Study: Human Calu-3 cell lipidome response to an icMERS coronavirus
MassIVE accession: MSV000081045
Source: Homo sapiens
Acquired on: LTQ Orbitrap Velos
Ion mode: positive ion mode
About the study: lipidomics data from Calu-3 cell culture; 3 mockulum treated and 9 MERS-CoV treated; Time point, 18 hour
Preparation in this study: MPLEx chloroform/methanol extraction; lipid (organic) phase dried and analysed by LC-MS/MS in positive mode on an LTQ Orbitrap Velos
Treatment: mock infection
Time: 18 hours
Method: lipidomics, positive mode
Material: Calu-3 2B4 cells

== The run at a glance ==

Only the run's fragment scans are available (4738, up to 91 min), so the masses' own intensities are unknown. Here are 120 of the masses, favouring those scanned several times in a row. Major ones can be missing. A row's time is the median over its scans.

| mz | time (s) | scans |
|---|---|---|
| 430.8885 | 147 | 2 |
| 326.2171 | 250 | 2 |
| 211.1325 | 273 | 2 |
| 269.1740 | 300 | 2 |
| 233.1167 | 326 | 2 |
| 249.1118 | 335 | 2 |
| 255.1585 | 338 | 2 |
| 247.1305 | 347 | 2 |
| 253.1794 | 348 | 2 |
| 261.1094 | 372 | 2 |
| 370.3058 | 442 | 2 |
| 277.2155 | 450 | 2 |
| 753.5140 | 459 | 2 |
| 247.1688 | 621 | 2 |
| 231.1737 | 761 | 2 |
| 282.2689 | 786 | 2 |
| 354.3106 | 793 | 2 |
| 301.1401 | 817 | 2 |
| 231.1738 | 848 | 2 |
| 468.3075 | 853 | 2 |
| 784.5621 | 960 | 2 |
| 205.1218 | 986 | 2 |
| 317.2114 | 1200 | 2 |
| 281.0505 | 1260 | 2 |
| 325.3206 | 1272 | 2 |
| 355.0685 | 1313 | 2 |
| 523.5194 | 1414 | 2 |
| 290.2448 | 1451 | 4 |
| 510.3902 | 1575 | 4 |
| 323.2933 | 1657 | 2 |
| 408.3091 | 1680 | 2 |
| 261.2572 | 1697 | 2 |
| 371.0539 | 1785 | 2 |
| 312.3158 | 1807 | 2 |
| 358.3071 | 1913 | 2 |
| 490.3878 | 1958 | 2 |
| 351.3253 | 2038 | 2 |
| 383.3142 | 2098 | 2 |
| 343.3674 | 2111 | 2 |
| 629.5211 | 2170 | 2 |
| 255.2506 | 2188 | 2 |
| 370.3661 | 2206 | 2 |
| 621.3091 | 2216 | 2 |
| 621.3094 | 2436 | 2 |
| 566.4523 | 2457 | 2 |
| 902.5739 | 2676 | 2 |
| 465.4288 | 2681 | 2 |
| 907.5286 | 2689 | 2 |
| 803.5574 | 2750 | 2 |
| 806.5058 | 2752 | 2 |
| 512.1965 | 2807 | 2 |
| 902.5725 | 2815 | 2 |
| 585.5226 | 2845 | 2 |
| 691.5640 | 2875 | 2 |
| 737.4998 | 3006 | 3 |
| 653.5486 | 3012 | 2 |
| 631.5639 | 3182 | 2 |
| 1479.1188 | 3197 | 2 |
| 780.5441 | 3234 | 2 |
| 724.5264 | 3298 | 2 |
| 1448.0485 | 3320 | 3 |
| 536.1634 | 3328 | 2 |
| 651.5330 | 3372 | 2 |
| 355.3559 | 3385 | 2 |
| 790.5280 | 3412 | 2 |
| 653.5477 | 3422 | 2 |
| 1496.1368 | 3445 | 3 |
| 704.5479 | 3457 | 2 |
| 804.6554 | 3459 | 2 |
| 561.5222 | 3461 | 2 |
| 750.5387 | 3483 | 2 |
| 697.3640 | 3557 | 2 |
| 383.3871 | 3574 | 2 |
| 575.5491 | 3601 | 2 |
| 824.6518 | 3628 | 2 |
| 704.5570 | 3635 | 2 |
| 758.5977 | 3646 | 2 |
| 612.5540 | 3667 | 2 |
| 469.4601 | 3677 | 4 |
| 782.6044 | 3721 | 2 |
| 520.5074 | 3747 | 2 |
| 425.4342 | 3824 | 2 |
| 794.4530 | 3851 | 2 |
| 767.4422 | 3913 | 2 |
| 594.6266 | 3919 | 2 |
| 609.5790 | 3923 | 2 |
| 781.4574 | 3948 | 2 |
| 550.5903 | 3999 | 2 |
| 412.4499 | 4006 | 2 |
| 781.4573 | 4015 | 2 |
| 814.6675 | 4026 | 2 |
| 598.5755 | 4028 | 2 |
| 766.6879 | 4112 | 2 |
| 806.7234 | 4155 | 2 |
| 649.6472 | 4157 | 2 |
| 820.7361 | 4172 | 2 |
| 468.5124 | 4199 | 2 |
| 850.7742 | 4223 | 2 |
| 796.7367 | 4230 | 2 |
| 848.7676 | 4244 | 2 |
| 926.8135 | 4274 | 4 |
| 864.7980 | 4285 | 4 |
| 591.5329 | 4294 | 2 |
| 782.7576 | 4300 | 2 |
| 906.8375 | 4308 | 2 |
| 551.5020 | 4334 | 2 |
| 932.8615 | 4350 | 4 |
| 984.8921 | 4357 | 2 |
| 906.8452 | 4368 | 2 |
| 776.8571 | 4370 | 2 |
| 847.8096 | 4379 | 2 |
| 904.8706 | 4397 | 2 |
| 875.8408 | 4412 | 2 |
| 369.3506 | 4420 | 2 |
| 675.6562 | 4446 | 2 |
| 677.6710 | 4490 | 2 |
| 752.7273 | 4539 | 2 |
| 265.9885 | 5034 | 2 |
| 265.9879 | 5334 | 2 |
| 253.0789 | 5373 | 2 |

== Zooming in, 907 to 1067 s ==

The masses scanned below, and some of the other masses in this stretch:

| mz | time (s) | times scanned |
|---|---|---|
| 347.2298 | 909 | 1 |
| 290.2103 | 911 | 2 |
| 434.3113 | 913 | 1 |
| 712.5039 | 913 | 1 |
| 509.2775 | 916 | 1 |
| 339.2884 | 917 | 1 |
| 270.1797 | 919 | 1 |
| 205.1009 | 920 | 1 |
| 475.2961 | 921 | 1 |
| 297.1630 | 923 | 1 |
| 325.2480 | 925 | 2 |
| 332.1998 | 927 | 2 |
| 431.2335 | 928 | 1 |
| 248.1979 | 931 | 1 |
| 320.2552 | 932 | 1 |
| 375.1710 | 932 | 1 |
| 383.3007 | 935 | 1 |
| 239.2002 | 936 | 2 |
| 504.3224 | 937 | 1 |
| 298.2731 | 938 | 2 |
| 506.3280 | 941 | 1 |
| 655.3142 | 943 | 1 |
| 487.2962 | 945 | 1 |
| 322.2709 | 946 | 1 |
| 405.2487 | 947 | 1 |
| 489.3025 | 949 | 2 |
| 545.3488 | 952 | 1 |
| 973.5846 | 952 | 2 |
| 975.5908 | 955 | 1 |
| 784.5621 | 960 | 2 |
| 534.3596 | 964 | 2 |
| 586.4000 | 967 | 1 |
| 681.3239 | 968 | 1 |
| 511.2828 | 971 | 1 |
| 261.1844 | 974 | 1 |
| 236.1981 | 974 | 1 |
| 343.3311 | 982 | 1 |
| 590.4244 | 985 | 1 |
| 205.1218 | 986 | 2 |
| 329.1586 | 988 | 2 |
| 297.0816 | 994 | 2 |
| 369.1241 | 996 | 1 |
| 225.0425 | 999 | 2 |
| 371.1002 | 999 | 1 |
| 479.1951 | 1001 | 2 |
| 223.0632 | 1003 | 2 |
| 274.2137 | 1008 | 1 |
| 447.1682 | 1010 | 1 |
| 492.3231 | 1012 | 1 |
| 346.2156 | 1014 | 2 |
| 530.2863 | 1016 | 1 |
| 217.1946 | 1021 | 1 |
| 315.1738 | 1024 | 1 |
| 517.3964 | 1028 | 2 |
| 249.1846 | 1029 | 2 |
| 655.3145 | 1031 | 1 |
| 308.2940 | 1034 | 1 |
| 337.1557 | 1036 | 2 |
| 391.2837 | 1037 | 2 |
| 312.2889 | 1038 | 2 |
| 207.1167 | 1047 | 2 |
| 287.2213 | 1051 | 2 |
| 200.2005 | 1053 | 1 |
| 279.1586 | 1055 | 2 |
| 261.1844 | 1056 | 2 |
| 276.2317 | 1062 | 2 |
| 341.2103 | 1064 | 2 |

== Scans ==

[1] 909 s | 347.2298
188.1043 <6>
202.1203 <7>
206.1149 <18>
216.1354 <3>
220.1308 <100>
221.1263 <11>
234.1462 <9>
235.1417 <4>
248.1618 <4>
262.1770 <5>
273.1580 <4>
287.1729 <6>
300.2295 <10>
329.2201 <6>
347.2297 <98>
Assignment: Best ion formula, uncertain: C18H32N2NaO3+. Confidence 0.56.
Peak assignments: 188.1043 C10H15NNaO+ | 202.1203 C11H17NNaO+ | 206.1149 C10H17NNaO2+ | 220.1308 C11H19NNaO2+ | 221.1263 C10H18N2NaO2+ | 234.1462 C12H21NNaO2+ | 248.1618 C13H23NNaO2+ loss of C5H9NO | 262.1770 C14H25NNaO2+ loss of C4H7NO | 273.1580 C14H22N2NaO2+ loss of C4H10O | 287.1729 C15H24N2NaO2+ loss of C3H8O | 329.2201 C18H30N2NaO2+ loss of H2O | 347.2297 C18H32N2NaO3+ precursor

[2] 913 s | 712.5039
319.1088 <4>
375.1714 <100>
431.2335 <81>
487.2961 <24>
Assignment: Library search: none. Formula candidates: C43H71NO5P+, score 0.23.

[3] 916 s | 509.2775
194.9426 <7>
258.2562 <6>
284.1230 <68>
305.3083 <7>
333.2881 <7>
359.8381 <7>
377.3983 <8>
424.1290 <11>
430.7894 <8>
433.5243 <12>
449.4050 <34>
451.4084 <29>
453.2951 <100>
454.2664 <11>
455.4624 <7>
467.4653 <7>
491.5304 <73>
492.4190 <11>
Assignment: Composition C29H43NaO4P+; not identified further. This ion alone may not settle the call.

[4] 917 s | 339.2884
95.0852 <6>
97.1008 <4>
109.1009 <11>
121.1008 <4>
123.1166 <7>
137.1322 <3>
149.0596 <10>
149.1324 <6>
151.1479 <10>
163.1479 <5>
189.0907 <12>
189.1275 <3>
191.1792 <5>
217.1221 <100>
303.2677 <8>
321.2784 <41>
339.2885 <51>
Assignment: Composition C21H39O3+; not identified further.

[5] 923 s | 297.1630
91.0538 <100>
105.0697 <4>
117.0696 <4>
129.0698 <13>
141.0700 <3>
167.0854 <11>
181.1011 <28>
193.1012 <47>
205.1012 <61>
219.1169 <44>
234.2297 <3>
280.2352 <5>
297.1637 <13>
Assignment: Composition C23H21+; not identified further. Confidence 0.94.
Peak assignments: 91.0538 C7H7+ | 129.0698 C10H9+ | 167.0854 C13H11+ | 181.1011 C14H13+ | 193.1012 C15H13+ | 205.1012 C16H13+ loss of C7H8 | 219.1169 C17H15+ loss of C6H6 | 297.1637 C23H21+ precursor

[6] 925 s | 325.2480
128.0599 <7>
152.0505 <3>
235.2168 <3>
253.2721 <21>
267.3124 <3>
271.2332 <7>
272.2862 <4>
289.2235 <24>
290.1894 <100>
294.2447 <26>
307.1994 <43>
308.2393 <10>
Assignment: Best ion formula, uncertain: C18H33N2O3+. This scan alone may not settle the call. Much of the strong signal is not assigned to this ion.

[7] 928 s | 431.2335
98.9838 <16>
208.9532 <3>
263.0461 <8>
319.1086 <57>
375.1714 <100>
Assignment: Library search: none. Formula candidates: C25H36O4P+, score 0.43. Mass differences fit C4H8 to 375.1714.

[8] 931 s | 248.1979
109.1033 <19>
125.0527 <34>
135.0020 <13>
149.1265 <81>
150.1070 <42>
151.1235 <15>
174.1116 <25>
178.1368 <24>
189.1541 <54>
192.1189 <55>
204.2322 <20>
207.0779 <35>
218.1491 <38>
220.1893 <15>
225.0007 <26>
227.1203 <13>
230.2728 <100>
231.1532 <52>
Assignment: Composition C14H27NNaO+; not identified further. This ion alone may not settle the call. Much of the strong signal is not assigned to this ion.

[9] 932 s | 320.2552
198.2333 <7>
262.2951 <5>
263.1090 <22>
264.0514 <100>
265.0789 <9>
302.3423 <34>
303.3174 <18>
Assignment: Best ion formula, uncertain: C18H35NNaO2+. This ion alone may not settle the call. Much of the strong signal is not assigned to this ion.

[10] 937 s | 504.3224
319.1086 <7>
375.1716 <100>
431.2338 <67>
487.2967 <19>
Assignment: Best ion formula, uncertain: C29H47NO4P+. Confidence 0.59.
Ranked candidates for C29H43O4P [M+NH4]+: 47% CC(C)(C)c1cc2c(c(C(C)(C)C)c1)OP(=O)(O)Oc1c(cc(C(C)(C)C)cc1C(C)(C)C)C2 | 53% other
Peak assignments: 319.1086 C17H20O4P+ | 375.1716 C21H28O4P+ | 431.2338 C25H36O4P+ loss of C4H11N | 487.2967 C29H44O4P+ loss of NH3

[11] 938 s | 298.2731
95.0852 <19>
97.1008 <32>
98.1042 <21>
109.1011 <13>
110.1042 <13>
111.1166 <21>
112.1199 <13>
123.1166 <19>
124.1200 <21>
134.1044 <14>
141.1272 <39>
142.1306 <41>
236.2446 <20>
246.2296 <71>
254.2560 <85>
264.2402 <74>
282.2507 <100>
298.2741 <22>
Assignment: Best ion formula, uncertain: C18H36NO2+. Much of the strong signal is not assigned to this ion.

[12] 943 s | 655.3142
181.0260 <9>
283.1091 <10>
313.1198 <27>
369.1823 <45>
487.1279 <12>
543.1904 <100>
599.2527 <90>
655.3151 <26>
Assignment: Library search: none. Formula candidates: C40H44N2NaO5+, score 0.21. Mass differences fit C4H8 to 599.2527.

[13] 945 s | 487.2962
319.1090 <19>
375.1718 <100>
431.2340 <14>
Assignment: Tentatively CC(C)(C)c1cc2c(c(C(C)(C)C)c1)OP(=O)(O)Oc1c(cc(C(C)(C)C)cc1C(C)(C)C)C2 (C29H43O4P, [M+H]+). Confidence 0.54.
Ranked candidates for C29H43O4P [M+H]+: 54% CC(C)(C)c1cc2c(c(C(C)(C)C)c1)OP(=O)(O)Oc1c(cc(C(C)(C)C)cc1C(C)(C)C)C2 | 4% CC(C)(C)c1ccc2c(C(C)(C)C)c1Cc1c(C(C)(C)C)ccc(c1C(C)(C)C)OP(=O)(O)O2 | 4% COP1(=O)Oc2c(cc(C(C)(C)C)cc2C(C)(C)C)-c2cc(C(C)(C)C)cc(C(C)(C)C)c2O1 | 4% CC(C)(C)c1cc2c(c(C(C)(C)C)c1)Cc1c(cc(C(C)(C)C)cc1C(C)(C)C)OP(=O)(O)O2 | 34% other
Peak assignments: 319.1090 C17H20O4P+ | 375.1718 C21H28O4P+ | 431.2340 C25H36O4P+ loss of C4H8

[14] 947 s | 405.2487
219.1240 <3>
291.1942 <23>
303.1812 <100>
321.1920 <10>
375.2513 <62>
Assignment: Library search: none. Formula candidates: C21H33N4O4+, score 0.37.

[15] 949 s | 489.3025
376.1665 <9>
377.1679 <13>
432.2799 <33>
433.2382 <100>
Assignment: Best ion formula, uncertain: C29H44O4P+. What was isolated is the M+2 isotope of that ion.

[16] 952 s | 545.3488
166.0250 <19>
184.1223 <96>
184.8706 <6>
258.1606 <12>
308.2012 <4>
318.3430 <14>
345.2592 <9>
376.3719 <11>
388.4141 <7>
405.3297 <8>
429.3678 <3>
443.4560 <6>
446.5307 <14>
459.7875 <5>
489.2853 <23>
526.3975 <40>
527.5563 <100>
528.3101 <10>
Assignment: Best ion formula, uncertain: C31H50N2O4P+. This ion alone may not settle the call.

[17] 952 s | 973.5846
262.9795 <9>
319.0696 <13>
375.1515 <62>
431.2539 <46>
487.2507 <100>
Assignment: Best ion formula, uncertain: C58H87O8P2+. This scan alone may not settle the call. Confidence 0.82.
Peak assignments: 319.0696 C9H21O8P2+ | 487.2507 C28H41O3P2+

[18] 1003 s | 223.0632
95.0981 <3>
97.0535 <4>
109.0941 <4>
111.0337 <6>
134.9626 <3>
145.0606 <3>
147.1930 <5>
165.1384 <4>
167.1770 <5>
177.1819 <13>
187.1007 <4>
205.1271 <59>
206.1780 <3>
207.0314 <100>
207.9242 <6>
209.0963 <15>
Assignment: Reads as siloxane background ion. This scan alone may not settle the call. Confidence 0.93.

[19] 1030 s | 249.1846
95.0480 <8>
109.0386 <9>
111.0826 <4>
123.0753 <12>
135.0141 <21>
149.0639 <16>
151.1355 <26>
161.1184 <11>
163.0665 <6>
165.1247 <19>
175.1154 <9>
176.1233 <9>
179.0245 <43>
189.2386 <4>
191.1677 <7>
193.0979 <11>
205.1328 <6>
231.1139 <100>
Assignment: Composition C16H25O2+; not identified further. This scan alone may not settle the call. Much of the strong signal is not assigned to this ion.

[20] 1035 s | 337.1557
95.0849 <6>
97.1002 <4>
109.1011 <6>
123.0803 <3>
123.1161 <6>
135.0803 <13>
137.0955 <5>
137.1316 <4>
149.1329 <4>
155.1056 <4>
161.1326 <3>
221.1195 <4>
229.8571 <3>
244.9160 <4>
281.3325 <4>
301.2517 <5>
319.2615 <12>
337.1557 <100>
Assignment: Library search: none. Formula: undetermined. Low-mass fragments fit 161.1326 C12H17+, 149.1329 C11H17+, 137.1316 C10H17+, 135.0803 C9H11O+, 123.1161 C9H15+, 123.0803 C8H11O+, 109.1011 C8H13+, 95.0849 C7H11+.

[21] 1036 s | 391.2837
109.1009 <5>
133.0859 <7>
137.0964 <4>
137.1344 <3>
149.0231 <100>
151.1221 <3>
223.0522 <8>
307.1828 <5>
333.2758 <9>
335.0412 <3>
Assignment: C24H39O4+; most likely C24H38O4 as [M+H]+. No structure assigned. Confidence 0.81. Likely class: Benzene and substituted derivatives.
Ranked candidates for C24H38O4 [M+H]+: 8% Dioctyl Phthalate, CCCCCCCCOC(=O)c1ccccc1C(=O)OCCCCCCCC | 7% Diisooctyl phthalate, CC(C)CCCCCOC(=O)c1ccccc1C(=O)OCCCCCC(C)C | 5% Di-n-2-propylpentylphthalate, CCCC(CCC)COC(=O)c1ccccc1C(=O)OCC(CCC)CCC | 80% other
Peak assignments: 109.1009 C8H13+ | 149.0231 C8H5O3+

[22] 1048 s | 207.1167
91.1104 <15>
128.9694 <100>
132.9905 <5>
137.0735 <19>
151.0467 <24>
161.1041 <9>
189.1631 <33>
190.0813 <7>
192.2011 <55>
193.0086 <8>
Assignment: Best ion formula, uncertain: C16H15+. This scan alone may not settle the call. Much of the strong signal is not assigned to this ion.

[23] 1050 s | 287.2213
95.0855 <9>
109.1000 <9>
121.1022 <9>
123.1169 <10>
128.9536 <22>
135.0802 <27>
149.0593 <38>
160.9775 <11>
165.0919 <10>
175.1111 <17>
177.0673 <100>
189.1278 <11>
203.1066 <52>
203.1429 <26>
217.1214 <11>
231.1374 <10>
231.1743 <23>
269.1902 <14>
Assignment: Best ion formula, uncertain: C16H31O4+. This scan alone may not settle the call.

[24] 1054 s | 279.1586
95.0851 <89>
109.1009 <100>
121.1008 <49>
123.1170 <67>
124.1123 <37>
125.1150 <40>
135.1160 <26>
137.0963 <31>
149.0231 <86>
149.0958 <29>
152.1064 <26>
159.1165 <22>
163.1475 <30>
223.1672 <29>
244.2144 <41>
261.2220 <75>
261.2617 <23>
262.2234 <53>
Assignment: C16H23O4+; most likely C16H22O4 as [M+H]+. No structure assigned. Confidence 0.92. Likely class: Benzene and substituted derivatives. This scan alone may not settle the call.
Peak assignments: 95.0851 C7H11+ | 109.1009 C8H13+ | 121.1008 C9H13+ | 123.1170 C9H15+ | 135.1160 C10H15+ | 137.0963 C9H13O+ | 149.0231 C8H5O3+ | 149.0958 C10H13O+ | 159.1165 C12H15+ | 163.1475 C12H19+

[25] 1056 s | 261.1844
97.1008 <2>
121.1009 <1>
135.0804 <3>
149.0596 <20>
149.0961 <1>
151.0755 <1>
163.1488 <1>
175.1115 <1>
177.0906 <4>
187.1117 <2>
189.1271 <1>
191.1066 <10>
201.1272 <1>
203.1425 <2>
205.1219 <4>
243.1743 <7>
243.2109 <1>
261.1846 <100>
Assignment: Composition C17H25O2+; not identified further. Confidence 0.98.
Peak assignments: 97.1008 C7H13+ | 121.1009 C9H13+ | 135.0804 C9H11O+ | 149.0596 C9H9O2+ | 149.0961 C10H13O+ | 163.1488 C12H19+ loss of C5H6O2 | 175.1115 C12H15O+ loss of C5H10O | 177.0906 C11H13O2+ loss of C6H12 | 187.1117 C13H15O+ loss of C4H10O | 189.1271 C13H17O+ loss of C4H8O | 191.1066 C12H15O2+ loss of C5H10 | 201.1272 C14H17O+ loss of C3H8O | 203.1425 C14H19O+ loss of C3H6O | 205.1219 C13H17O2+ loss of C4H8 | 243.1743 C17H23O+ loss of H2O | 261.1846 C17H25O2+ precursor

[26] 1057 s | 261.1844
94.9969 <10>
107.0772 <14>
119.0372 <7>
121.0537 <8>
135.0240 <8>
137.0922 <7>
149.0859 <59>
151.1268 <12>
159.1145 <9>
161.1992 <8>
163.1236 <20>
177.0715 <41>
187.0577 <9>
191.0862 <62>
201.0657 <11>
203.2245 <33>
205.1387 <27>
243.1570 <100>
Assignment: Composition C17H25O2+; not identified further. This scan alone may not settle the call. Much of the strong signal is not assigned to this ion.

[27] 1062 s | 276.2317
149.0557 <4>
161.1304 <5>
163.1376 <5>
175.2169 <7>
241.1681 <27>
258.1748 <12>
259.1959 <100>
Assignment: Composition C18H30NO+; not identified further. This scan alone may not settle the call. Much of the strong signal is not assigned to this ion.

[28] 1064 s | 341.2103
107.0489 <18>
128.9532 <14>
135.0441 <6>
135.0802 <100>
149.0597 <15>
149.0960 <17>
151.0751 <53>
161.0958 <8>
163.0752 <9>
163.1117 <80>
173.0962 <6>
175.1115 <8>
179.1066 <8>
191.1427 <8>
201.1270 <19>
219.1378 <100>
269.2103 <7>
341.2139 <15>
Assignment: Composition C22H29O3+; not identified further. Confidence 1.00.
Peak assignments: 107.0489 C7H7O+ | 135.0441 C8H7O2+ | 135.0802 C9H11O+ | 149.0597 C9H9O2+ | 149.0960 C10H13O+ | 151.0751 C9H11O2+ | 161.0958 C11H13O+ | 163.0752 C10H11O2+ | 163.1117 C11H15O+ | 173.0962 C12H13O+ | 175.1115 C12H15O+ | 179.1066 C11H15O2+ | 191.1427 C13H19O+ | 201.1270 C14H17O+ | 219.1378 C14H19O2+ | 341.2139 C22H29O3+ precursor

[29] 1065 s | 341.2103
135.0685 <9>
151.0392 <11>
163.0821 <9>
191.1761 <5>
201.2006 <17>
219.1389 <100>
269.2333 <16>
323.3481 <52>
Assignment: Composition C22H29O3+; not identified further. This scan alone may not settle the call.

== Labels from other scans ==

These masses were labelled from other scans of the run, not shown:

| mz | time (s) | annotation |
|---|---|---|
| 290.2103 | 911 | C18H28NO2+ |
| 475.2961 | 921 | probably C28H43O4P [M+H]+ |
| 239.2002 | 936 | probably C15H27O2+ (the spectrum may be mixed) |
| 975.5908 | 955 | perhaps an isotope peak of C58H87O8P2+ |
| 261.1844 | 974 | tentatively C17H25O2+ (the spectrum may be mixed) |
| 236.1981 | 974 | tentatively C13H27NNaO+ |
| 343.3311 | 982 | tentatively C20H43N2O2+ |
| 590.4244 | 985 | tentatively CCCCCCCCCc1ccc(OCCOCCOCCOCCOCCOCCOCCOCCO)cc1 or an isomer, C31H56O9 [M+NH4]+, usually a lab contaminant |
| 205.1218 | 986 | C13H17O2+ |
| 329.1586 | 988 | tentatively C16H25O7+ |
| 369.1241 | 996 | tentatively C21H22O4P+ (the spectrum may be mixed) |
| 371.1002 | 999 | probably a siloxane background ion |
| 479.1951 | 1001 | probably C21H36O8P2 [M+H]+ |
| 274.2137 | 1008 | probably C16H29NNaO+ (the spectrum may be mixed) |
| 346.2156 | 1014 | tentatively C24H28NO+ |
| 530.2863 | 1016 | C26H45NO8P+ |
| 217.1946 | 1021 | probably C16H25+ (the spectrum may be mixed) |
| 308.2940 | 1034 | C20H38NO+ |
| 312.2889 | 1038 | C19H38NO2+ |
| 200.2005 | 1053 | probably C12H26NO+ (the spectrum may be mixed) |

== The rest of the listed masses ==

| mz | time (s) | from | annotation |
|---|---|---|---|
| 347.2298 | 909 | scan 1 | tentatively C18H32N2NaO3+ |
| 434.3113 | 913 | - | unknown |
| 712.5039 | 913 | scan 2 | unknown |
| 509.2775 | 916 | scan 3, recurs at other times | probably C29H43NaO4P+ (perhaps background, or a peak's tail) |
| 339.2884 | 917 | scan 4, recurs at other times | probably C21H39O3+ (perhaps background, or a peak's tail) |
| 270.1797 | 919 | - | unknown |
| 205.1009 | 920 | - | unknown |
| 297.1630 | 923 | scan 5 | C23H21+ |
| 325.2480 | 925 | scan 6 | tentatively C18H33N2O3+ (the spectrum may be mixed) |
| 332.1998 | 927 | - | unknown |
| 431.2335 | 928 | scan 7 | unknown |
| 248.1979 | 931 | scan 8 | probably C14H27NNaO+ (the spectrum may be mixed) |
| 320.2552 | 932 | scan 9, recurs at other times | tentatively C18H35NNaO2+ (the spectrum may be mixed) (perhaps background, or a peak's tail) |
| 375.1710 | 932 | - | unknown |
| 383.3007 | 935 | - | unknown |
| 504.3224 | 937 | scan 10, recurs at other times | tentatively C29H47NO4P+ (perhaps background, or a peak's tail) |
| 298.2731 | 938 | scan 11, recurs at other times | tentatively C18H36NO2+ (the spectrum may be mixed) (perhaps background, or a peak's tail) |
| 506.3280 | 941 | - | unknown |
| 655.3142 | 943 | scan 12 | unknown |
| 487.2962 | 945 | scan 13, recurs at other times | tentatively CC(C)(C)c1cc2c(c(C(C)(C)C)c1)OP(=O)(O)Oc1c(cc(C(C)(C)C)cc1C(C)(C)C)C2, C29H43O4P [M+H]+, usually a lab contaminant (perhaps background, or a peak's tail) |
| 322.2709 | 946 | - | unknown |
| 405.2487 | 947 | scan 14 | unknown |
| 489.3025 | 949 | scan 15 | perhaps an isotope peak of C29H44O4P+ |
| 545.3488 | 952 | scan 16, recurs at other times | tentatively C31H50N2O4P+ (perhaps background, or a peak's tail) |
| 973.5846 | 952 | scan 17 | tentatively C58H87O8P2+ |
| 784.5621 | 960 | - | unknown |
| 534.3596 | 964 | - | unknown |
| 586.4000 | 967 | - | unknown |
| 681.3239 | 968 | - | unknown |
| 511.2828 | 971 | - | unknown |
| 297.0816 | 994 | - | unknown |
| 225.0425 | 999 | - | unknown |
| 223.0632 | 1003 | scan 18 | probably a siloxane background ion |
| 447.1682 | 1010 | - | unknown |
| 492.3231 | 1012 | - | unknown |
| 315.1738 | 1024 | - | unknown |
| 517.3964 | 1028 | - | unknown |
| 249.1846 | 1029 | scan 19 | probably C16H25O2+ (the spectrum may be mixed) |
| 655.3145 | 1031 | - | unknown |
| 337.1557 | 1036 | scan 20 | unknown |
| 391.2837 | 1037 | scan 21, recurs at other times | probably C24H38O4 [M+H]+ (perhaps background, or a peak's tail) |
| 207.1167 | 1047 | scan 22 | tentatively C16H15+ (the spectrum may be mixed) |
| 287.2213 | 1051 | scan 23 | tentatively C16H31O4+ |
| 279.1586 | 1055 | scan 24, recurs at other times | probably C16H22O4 [M+H]+ (perhaps background, or a peak's tail) |
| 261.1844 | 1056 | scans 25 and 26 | C17H25O2+ |
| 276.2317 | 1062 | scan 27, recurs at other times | probably C18H30NO+ (the spectrum may be mixed) (perhaps background, or a peak's tail) |
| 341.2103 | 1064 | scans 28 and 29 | C22H29O3+ |